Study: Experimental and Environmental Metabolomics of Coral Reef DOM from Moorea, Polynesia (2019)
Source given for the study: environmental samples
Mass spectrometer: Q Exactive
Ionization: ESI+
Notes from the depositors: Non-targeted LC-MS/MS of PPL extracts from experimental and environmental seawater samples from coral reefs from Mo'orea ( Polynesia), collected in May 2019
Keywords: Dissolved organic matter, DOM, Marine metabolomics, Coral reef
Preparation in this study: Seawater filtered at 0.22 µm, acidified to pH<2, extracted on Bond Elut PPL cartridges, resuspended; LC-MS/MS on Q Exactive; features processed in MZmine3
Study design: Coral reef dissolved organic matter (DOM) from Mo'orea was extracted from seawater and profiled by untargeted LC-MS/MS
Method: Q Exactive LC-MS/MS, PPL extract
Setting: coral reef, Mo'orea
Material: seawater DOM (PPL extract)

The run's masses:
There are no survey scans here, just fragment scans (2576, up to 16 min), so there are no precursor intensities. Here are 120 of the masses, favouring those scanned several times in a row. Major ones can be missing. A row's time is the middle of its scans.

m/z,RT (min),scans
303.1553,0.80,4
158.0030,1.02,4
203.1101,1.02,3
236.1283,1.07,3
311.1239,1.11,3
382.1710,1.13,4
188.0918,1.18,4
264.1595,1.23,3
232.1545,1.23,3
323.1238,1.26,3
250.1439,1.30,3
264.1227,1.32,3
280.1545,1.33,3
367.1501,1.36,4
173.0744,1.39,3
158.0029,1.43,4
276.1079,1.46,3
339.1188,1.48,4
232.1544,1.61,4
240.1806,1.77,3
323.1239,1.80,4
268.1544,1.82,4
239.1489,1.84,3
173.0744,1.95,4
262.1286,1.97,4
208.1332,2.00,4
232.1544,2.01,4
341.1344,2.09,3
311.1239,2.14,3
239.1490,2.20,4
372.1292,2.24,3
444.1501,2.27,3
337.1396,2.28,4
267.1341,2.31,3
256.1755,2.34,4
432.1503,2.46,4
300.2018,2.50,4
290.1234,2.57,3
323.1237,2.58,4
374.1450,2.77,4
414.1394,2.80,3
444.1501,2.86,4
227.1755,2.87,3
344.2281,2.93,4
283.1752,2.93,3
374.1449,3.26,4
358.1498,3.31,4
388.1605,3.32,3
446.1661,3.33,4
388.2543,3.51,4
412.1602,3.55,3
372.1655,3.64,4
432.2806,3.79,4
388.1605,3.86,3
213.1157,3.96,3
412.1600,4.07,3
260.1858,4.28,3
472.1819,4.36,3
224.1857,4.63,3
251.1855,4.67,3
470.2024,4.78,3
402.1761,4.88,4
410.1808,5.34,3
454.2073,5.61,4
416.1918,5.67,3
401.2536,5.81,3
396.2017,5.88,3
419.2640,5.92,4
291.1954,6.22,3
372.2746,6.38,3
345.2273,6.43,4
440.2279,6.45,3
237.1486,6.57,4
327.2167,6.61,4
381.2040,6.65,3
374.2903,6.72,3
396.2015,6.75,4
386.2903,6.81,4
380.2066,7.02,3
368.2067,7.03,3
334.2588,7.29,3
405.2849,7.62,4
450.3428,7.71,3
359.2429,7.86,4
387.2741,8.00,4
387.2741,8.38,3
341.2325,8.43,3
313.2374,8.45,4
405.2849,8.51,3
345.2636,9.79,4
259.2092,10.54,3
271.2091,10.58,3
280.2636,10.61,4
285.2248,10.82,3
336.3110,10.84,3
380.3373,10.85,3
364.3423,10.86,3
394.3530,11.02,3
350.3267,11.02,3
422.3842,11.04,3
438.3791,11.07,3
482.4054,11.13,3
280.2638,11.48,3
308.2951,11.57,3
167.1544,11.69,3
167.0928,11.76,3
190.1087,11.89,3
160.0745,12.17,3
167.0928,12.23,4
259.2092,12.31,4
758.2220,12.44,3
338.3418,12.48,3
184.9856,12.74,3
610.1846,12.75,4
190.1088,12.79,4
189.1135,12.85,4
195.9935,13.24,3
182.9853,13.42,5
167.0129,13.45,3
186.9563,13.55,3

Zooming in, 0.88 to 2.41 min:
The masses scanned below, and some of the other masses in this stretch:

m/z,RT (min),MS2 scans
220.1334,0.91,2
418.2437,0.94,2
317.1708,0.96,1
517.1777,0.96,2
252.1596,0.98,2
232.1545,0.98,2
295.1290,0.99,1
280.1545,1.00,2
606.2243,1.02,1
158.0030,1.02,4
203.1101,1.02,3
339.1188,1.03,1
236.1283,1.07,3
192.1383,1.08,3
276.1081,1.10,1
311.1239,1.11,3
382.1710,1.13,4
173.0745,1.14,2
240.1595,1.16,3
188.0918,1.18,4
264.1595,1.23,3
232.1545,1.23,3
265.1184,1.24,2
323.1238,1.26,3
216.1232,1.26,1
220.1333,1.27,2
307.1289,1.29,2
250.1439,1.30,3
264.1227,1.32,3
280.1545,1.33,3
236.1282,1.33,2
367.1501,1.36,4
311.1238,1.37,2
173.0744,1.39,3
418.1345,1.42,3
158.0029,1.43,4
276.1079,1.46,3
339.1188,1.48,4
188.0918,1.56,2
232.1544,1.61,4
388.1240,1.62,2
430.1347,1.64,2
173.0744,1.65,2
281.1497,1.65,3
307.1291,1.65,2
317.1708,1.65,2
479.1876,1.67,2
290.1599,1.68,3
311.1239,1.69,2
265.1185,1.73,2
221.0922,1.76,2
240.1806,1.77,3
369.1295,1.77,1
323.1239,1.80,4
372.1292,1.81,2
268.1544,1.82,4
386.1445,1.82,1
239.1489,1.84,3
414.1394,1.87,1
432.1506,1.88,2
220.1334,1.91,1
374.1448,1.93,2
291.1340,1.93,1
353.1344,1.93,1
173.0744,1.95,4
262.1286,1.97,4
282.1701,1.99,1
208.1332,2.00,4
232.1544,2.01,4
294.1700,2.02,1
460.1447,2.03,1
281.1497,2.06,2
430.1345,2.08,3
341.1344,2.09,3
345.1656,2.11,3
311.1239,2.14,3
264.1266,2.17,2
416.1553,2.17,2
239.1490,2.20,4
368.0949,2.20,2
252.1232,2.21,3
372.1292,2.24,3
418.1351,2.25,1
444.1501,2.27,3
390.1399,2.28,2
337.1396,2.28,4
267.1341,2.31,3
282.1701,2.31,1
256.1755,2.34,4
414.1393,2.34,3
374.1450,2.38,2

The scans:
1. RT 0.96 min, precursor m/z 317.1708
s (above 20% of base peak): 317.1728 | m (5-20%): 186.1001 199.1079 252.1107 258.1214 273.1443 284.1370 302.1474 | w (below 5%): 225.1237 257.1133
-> Likely formula C14H24N2O6 ([M+H]+, ion C14H25N2O6+). Class: Carboxylic acids and derivatives.
Peak assignments: 199.1079 C9H15N2O3+; 225.1237 C11H17N2O3+; 252.1107 C12H16N2O4+•; 257.1133 C11H17N2O5+; 258.1214 C11H18N2O5+•; 273.1443 C12H21N2O5+; 284.1370 C13H20N2O5+•; 302.1474 C13H22N2O6+•; 317.1728 C14H25N2O6+ (precursor)

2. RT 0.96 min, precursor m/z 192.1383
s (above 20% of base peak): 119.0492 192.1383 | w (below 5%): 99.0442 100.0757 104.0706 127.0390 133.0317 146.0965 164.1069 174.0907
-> Ion formula C12H18NO+; adduct and structure open. Class: Benzene and substituted derivatives.
Peak assignments: 100.0757 C5H10NO+; 119.0492 C8H7O+; 146.0965 C10H12N+; 164.1069 C10H14NO+; 192.1383 C12H18NO+ (precursor)

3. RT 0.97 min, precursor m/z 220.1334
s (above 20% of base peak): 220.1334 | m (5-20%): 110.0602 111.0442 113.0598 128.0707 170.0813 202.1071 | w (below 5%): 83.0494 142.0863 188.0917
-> Likely formula C13H17NO2 ([M+H]+, ion C13H18NO2+).
Peak assignments: 83.0494 C5H7O+; 110.0602 C6H8NO+; 111.0442 C6H7O2+; 113.0598 C6H9O2+; 128.0707 C6H10NO2+; 142.0863 C7H12NO2+; 220.1334 C13H18NO2+ (precursor)

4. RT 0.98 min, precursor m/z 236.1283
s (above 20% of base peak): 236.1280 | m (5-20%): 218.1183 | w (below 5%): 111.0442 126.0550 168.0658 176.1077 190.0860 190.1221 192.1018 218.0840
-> Ion formula C13H18NO3+; adduct and structure open.
Peak assignments: 111.0442 C6H7O2+; 126.0550 C6H8NO2+; 168.0658 C8H10NO3+; 176.1077 C11H14NO+; 190.0860 C11H12NO2+; 190.1221 C12H16NO+; 192.1018 C11H14NO2+; 218.1183 C13H16NO2+; 236.1280 C13H18NO3+ (precursor)

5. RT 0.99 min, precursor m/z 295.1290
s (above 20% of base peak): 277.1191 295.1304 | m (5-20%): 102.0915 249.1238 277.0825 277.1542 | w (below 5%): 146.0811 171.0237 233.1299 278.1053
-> Ion formula C14H19N2O5+; adduct and structure open.
Peak assignments: 102.0915 C5H12NO+; 146.0811 C6H12NO3+; 249.1238 C13H17N2O3+; 277.1191 C14H17N2O4+; 295.1304 C14H19N2O5+ (precursor)

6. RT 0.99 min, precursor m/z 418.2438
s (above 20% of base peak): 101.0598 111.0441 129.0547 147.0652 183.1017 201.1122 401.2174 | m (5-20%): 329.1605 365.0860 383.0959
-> Ion formula C20H36NO8+; adduct and structure open.
Peak assignments: 101.0598 C5H9O2+; 111.0441 C6H7O2+; 129.0547 C6H9O3+; 147.0652 C6H11O4+; 183.1017 C10H15O3+; 201.1122 C10H17O4+; 329.1605 C16H25O7+; 401.2174 C20H33O8+

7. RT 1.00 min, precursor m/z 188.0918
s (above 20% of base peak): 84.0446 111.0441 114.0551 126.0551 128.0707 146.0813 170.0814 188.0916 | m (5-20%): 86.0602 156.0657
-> Ion formula C8H14NO4+; adduct and structure open. Class: Organooxygen compounds.
Peak assignments: 84.0446 C4H6NO+; 86.0602 C4H8NO+; 111.0441 C6H7O2+; 114.0551 C5H8NO2+; 126.0551 C6H8NO2+; 128.0707 C6H10NO2+; 146.0813 C6H12NO3+; 156.0657 C7H10NO3+; 170.0814 C8H12NO3+; 188.0916 C8H14NO4+ (precursor)

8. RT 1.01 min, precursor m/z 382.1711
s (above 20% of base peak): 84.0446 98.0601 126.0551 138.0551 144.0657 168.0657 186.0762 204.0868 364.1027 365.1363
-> Likely formula C15H27NO10 ([M+H]+, ion C15H28NO10+).
Peak assignments: 84.0446 C4H6NO+; 98.0601 C5H8NO+; 126.0551 C6H8NO2+; 138.0551 C7H8NO2+; 144.0657 C6H10NO3+; 168.0657 C8H10NO3+; 186.0762 C8H12NO4+; 204.0868 C8H14NO5+

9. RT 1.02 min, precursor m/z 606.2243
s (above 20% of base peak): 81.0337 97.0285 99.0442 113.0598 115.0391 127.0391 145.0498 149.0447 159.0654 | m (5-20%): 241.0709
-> Tentative composition C22H40NO18+.
Peak assignments: 81.0337 C5H5O+; 97.0285 C5H5O2+; 99.0442 C5H7O2+; 113.0598 C6H9O2+; 115.0391 C5H7O3+; 127.0391 C6H7O3+; 145.0498 C6H9O4+; 149.0447 C5H9O5+; 159.0654 C7H11O4+; 241.0709 C11H13O6+

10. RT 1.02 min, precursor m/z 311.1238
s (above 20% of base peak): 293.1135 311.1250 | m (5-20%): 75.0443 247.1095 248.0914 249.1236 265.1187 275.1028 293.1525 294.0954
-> Likely formula C14H18N2O6 ([M+H]+, ion C14H19N2O6+).
Peak assignments: 75.0443 C3H7O2+; 248.0914 C13H14NO4+; 249.1236 C13H17N2O3+; 265.1187 C13H17N2O4+; 275.1028 C14H15N2O4+; 293.1135 C14H17N2O5+; 311.1250 C14H19N2O6+ (precursor)

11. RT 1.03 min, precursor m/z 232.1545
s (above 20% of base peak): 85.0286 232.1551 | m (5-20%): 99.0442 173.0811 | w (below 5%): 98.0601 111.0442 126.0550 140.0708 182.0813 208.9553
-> Lipid: CAR 4:0 (C11H21NO4, [M+H]+). The spectrum gives chain length, not branching or attachment site.
Peak assignments: 85.0286 C4H5O2+; 99.0442 C5H7O2+; 173.0811 C8H13O4+; 232.1551 C11H22NO4+ (precursor)

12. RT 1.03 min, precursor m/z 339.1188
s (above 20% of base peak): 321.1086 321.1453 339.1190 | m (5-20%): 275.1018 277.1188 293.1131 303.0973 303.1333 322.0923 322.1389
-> Ion formula C15H19N2O7+; adduct and structure open.
Peak assignments: 277.1188 C14H17N2O4+; 293.1131 C14H17N2O5+; 303.0973 C15H15N2O5+; 321.1086 C15H17N2O6+; 322.0923 C15H16NO7+; 339.1190 C15H19N2O7+ (precursor)

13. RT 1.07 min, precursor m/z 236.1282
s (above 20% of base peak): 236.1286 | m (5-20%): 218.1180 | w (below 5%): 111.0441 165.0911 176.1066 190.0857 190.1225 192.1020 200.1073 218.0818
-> Likely formula C13H17NO3 ([M+H]+, ion C13H18NO3+).
Peak assignments: 111.0441 C6H7O2+; 165.0911 C10H13O2+; 176.1066 C11H14NO+; 190.0857 C11H12NO2+; 190.1225 C12H16NO+; 192.1020 C11H14NO2+; 200.1073 C13H14NO+; 218.1180 C13H16NO2+; 236.1286 C13H18NO3+ (precursor)

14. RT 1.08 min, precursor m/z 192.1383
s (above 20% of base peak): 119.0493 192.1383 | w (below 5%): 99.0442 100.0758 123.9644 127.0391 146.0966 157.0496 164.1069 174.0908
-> Ion formula C12H18NO+; adduct and structure open. Class: Benzene and substituted derivatives.
Peak assignments: 100.0758 C5H10NO+; 119.0493 C8H7O+; 192.1383 C12H18NO+ (precursor)

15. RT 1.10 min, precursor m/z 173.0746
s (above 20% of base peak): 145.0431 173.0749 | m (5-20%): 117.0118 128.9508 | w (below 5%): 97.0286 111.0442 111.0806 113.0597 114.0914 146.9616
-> Likely formula C7H12N2OS ([M+H]+, ion C7H13N2OS+).
Peak assignments: 111.0806 C7H11O+; 114.0914 C6H12NO+; 117.0118 C3H5N2OS+; 145.0431 C5H9N2OS+; 173.0749 C7H13N2OS+ (precursor)

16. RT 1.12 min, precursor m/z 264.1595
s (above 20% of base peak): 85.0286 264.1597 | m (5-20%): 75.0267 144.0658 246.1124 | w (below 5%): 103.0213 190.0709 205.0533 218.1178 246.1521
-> Ion formula C15H22NO3+; adduct and structure open.
Peak assignments: 85.0286 C4H5O2+; 144.0658 C6H10NO3+; 218.1178 C13H16NO2+; 264.1597 C15H22NO3+ (precursor)

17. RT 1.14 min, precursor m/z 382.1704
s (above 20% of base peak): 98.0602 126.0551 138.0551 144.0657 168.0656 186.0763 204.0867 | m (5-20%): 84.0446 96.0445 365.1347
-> Likely formula C15H27NO10 ([M+H]+, ion C15H28NO10+). Class: Organooxygen compounds.
Peak assignments: 84.0446 C4H6NO+; 96.0445 C5H6NO+; 98.0602 C5H8NO+; 126.0551 C6H8NO2+; 138.0551 C7H8NO2+; 144.0657 C6H10NO3+; 168.0656 C8H10NO3+; 186.0763 C8H12NO4+; 204.0867 C8H14NO5+

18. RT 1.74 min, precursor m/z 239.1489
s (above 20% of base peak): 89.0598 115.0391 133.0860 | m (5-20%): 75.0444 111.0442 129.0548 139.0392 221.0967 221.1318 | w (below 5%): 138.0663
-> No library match. Formula candidates: C10H23O6+ 0.74. Top candidate: [M+H]+ of C10H22O6. Under C10H23O6+: fragment formulas: 133.0860 C6H13O3+, 129.0548 C6H9O3+, 115.0391 C5H7O3+, 111.0442 C6H7O2+, 89.0598 C4H9O2+, 75.0444 C3H7O2+.

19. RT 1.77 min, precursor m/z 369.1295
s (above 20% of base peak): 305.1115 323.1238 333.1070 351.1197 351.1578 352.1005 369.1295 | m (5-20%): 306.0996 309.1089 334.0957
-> Ion formula C16H21N2O8+; adduct and structure open. A better scan would help confirm this.
Peak assignments: 305.1115 C12H19NO8+•; 309.1089 C14H17N2O6+; 323.1238 C15H19N2O6+; 351.1197 C16H19N2O7+; 369.1295 C16H21N2O8+ (precursor)

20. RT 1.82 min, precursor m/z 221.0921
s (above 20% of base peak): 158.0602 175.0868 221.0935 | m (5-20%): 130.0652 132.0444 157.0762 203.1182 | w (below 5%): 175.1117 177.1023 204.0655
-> Tentatively Oxindolylalanine, NC(CC1C(=O)Nc2ccccc21)C(=O)O (C11H12N2O3, [M+H]+).
Structure candidates for C11H12N2O3 [M+H]+, most likely first: 0.62 Oxindolylalanine, NC(CC1C(=O)Nc2ccccc21)C(=O)O; 0.04 O=C(O)C1CC2c3ccccc3NOC2N1; 0.04 2-(3-amino-2-oxo-3,4-dihydro-1H-quinolin-4-yl)acetic acid, NC1C(=O)Nc2ccccc2C1CC(=O)O; 0.03 O=C(O)C1CC2(O)c3ccccc3NC2N1; 0.27 not listed
Peak assignments: 130.0652 C9H8N+; 132.0444 C8H6NO+; 157.0762 C10H9N2+; 158.0602 C10H8NO+; 175.0868 C10H11N2O+; 177.1023 C10H13N2O+; 204.0655 C11H10NO3+; 221.0935 C11H13N2O3+ (precursor)

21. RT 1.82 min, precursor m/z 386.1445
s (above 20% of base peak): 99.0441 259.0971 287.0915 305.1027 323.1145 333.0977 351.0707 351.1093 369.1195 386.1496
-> Likely formula C17H20O9 ([M+NH4]+, ion C17H24NO9+).
Peak assignments: 99.0441 C5H7O2+; 259.0971 C15H15O4+; 287.0915 C16H15O5+; 305.1027 C16H17O6+; 333.0977 C17H17O7+

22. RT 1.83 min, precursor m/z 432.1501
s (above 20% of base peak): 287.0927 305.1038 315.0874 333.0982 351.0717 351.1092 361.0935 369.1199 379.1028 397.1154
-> Ion formula C18H26NO11+; adduct and structure open.

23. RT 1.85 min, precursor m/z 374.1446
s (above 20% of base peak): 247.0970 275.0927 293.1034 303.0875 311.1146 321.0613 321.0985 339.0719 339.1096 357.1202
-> Likely formula C16H20O9 ([M+NH4]+, ion C16H24NO9+).

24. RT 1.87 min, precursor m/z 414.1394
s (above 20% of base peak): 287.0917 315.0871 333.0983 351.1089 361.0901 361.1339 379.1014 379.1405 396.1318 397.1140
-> Likely formula C18H20O10 ([M+NH4]+, ion C18H24NO10+).
Peak assignments: 287.0917 C16H15O5+; 315.0871 C17H15O6+; 397.1140 C18H21O10+

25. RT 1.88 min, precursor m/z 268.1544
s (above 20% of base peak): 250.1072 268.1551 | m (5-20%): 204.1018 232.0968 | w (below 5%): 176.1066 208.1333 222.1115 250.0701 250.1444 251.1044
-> Ion formula C14H22NO4+; adduct and structure open.

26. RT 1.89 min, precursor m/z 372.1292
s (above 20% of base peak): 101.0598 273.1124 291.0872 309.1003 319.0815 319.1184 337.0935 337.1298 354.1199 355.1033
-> Ion formula C16H22NO9+; adduct and structure open.
Peak assignments: 101.0598 C5H9O2+; 291.0872 C15H15O6+; 319.0815 C16H15O7+; 355.1033 C16H19O9+

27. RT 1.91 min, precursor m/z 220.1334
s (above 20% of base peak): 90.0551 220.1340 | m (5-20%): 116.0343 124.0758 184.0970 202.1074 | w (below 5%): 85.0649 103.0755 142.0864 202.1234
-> Likely formula C13H17NO2 ([M+H]+, ion C13H18NO2+).
Peak assignments: 85.0649 C5H9O+; 90.0551 C3H8NO2+; 103.0755 C5H11O2+; 124.0758 C7H10NO+; 142.0864 C7H12NO2+; 202.1234 C13H16NO+; 220.1340 C13H18NO2+ (precursor)

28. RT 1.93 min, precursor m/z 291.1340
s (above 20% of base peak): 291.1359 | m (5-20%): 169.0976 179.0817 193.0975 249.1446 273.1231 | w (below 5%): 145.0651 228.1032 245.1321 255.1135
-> Likely formula C15H18N2O4 ([M+H]+, ion C15H19N2O4+).
Peak assignments: 145.0651 C10H9O+; 169.0976 C8H13N2O2+; 179.0817 C9H11N2O2+; 193.0975 C10H13N2O2+; 255.1135 C15H15N2O2+; 273.1231 C15H17N2O3+; 291.1359 C15H19N2O4+ (precursor)

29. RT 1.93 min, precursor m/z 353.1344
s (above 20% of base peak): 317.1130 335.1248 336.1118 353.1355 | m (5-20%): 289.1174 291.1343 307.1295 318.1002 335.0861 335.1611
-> Tentative composition C16H21N2O7+.
Peak assignments: 291.1343 C15H19N2O4+; 307.1295 C15H19N2O5+; 317.1130 C16H17N2O5+; 335.1248 C16H19N2O6+; 353.1355 C16H21N2O7+ (precursor)

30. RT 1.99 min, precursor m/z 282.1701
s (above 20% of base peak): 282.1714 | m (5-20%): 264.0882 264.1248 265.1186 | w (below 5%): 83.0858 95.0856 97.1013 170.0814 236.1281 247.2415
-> Tentative composition C15H24NO4+.
Peak assignments: 83.0858 C6H11+; 95.0856 C7H11+; 97.1013 C7H13+; 170.0814 C8H12NO3+; 236.1281 C13H18NO3+; 282.1714 C15H24NO4+ (precursor)

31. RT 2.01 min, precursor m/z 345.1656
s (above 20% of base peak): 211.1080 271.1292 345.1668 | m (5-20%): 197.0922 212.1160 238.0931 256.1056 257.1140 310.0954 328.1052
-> Likely formula C15H24N2O7 ([M+H]+, ion C15H25N2O7+). A better scan would help confirm this.
Peak assignments: 197.0922 C9H13N2O3+; 211.1080 C10H15N2O3+; 212.1160 C10H16N2O3+•; 238.0931 C8H16NO7+; 256.1056 C11H16N2O5+•; 257.1140 C11H17N2O5+; 271.1292 C12H19N2O5+; 345.1668 C15H25N2O7+ (precursor)

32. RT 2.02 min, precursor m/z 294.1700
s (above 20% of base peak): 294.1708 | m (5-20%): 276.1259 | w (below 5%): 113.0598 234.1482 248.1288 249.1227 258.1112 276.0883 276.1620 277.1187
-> Tentative composition C16H24NO4+.
Peak assignments: 113.0598 C6H9O2+; 234.1482 C14H20NO2+; 248.1288 C14H18NO3+; 294.1708 C16H24NO4+ (precursor)

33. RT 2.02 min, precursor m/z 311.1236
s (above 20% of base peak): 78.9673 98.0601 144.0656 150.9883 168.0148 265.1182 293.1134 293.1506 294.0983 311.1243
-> Likely formula C14H18N2O6 ([M+H]+, ion C14H19N2O6+).
Peak assignments: 98.0601 C5H8NO+; 144.0656 C6H10NO3+; 265.1182 C13H17N2O4+; 293.1134 C14H17N2O5+; 294.0983 C14H16NO6+; 311.1243 C14H19N2O6+ (precursor)

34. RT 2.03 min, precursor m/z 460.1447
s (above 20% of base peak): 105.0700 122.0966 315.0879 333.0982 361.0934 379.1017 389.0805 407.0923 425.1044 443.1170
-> Ion formula C19H26NO12+; adduct and structure open. A better scan would help confirm this.

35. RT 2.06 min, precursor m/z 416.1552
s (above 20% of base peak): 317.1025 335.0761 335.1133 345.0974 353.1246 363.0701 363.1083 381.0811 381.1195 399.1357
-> Likely formula C18H22O10 ([M+NH4]+, ion C18H26NO10+).
Peak assignments: 317.1025 C17H17O6+; 335.0761 C16H15O8+; 335.1133 C17H19O7+; 345.0974 C18H17O7+; 363.1083 C18H19O8+

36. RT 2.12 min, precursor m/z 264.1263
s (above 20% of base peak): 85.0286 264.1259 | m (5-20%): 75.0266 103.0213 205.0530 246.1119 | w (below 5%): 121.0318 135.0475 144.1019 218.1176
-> Ion formula C11H22NO4S+; adduct and structure open. Class: Fatty Acyls.
Peak assignments: 75.0266 C3H7S+; 85.0286 C4H5O2+; 103.0213 C4H7OS+; 121.0318 C4H9O2S+; 144.1019 C7H14NO2+; 205.0530 C8H13O4S+; 264.1259 C11H22NO4S+ (precursor)

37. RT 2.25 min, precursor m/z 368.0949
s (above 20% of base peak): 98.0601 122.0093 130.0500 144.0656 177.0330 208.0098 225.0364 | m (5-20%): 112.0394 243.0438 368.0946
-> Likely formula C12H21N3O6S2 ([M+H]+, ion C12H22N3O6S2+).
Structure candidates for C12H21N3O6S2 [M+H]+, most likely first: 0.21 CNC(CCC(=O)NC(CSSC)C(=O)NCC(=O)O)C(=O)O (in silico); 0.79 not listed
Peak assignments: 98.0601 C5H8NO+; 112.0394 C5H6NO2+; 130.0500 C5H8NO3+; 144.0656 C6H10NO3+; 177.0330 C5H9N2O3S+; 208.0098 C6H10NO3S2+; 225.0364 C6H13N2O3S2+; 243.0438 C9H11N2O4S+; 368.0946 C12H22N3O6S2+ (precursor)

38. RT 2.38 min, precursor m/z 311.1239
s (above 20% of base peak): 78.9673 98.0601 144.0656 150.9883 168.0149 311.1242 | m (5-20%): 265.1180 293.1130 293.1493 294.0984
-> Likely formula C14H18N2O6 ([M+H]+, ion C14H19N2O6+).
Peak assignments: 98.0601 C5H8NO+; 144.0656 C6H10NO3+; 265.1180 C13H17N2O4+; 293.1130 C14H17N2O5+; 294.0984 C14H16NO6+; 311.1242 C14H19N2O6+ (precursor)

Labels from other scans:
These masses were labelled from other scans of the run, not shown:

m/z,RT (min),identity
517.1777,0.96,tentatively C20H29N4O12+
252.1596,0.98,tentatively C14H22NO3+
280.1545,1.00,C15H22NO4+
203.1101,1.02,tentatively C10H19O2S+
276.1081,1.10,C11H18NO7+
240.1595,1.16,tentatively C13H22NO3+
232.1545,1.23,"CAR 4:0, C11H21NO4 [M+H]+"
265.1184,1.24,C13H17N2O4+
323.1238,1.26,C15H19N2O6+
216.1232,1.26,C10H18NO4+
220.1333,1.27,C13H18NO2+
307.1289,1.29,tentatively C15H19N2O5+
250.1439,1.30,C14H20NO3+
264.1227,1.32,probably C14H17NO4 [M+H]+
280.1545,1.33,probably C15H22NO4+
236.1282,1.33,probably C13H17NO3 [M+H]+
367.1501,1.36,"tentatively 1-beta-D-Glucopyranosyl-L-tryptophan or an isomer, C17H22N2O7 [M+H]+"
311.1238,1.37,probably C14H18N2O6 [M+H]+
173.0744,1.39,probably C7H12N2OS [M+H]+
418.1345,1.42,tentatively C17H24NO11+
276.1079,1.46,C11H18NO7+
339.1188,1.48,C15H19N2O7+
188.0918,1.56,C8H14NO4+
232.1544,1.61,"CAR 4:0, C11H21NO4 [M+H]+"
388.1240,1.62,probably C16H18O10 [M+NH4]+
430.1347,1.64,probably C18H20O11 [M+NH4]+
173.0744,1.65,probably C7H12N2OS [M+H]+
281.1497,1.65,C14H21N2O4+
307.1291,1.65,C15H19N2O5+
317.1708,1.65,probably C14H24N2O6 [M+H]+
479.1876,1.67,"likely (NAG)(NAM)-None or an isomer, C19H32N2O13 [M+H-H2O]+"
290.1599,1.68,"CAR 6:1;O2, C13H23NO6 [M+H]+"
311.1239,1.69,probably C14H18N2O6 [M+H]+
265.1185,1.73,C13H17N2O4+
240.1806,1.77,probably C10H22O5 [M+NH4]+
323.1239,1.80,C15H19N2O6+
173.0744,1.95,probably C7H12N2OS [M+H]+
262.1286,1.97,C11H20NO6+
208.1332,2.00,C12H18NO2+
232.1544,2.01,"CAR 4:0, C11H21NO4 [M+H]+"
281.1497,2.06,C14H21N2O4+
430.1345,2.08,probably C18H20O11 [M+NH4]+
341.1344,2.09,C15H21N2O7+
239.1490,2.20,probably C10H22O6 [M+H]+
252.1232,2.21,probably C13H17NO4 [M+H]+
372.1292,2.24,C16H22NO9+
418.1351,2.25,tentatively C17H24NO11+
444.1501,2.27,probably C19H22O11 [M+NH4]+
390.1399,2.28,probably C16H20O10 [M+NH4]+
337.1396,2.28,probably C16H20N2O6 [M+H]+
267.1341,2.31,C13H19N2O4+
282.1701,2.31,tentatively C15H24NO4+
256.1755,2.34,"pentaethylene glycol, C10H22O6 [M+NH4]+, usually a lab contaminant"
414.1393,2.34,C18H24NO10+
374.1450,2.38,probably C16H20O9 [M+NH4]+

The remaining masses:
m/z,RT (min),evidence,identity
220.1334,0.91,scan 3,probably C13H17NO2 [M+H]+
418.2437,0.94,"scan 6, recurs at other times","C20H36NO8+ (perhaps background, or a peak's tail)"
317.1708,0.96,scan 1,probably C14H24N2O6 [M+H]+
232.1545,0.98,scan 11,"CAR 4:0, C11H21NO4 [M+H]+"
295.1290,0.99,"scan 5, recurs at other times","C14H19N2O5+ (perhaps background, or a peak's tail)"
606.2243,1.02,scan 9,tentatively C22H40NO18+
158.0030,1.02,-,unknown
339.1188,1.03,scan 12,C15H19N2O7+
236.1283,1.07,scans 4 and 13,probably C13H17NO3 [M+H]+
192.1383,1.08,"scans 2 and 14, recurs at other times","C12H18NO+ (perhaps background, or a peak's tail)"
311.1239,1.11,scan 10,probably C14H18N2O6 [M+H]+
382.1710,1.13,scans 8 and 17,probably C15H27NO10 [M+H]+
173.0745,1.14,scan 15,probably C7H12N2OS [M+H]+
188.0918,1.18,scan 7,C8H14NO4+
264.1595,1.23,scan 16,C15H22NO3+
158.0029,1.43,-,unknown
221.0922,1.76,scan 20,"tentatively Oxindolylalanine, C11H12N2O3 [M+H]+"
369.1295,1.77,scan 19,probably C16H21N2O8+
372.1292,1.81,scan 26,C16H22NO9+
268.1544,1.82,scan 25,probably C14H22NO4+
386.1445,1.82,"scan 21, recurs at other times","probably C17H20O9 [M+NH4]+ (perhaps background, or a peak's tail)"
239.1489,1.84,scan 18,unknown
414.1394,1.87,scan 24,probably C18H20O10 [M+NH4]+
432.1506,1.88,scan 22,probably C18H26NO11+
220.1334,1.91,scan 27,probably C13H17NO2 [M+H]+
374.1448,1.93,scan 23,probably C16H20O9 [M+NH4]+
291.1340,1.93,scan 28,probably C15H18N2O4 [M+H]+
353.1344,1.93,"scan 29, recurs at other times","tentatively C16H21N2O7+ (perhaps background, or a peak's tail)"
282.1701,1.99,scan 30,tentatively C15H24NO4+
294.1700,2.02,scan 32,tentatively C16H24NO4+
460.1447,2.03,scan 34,probably C19H26NO12+
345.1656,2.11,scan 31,probably C15H24N2O7 [M+H]+
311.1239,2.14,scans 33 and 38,probably C14H18N2O6 [M+H]+
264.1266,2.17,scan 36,C11H22NO4S+
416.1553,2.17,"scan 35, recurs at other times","probably C18H22O10 [M+NH4]+ (perhaps background, or a peak's tail)"
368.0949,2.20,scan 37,probably C12H21N3O6S2 [M+H]+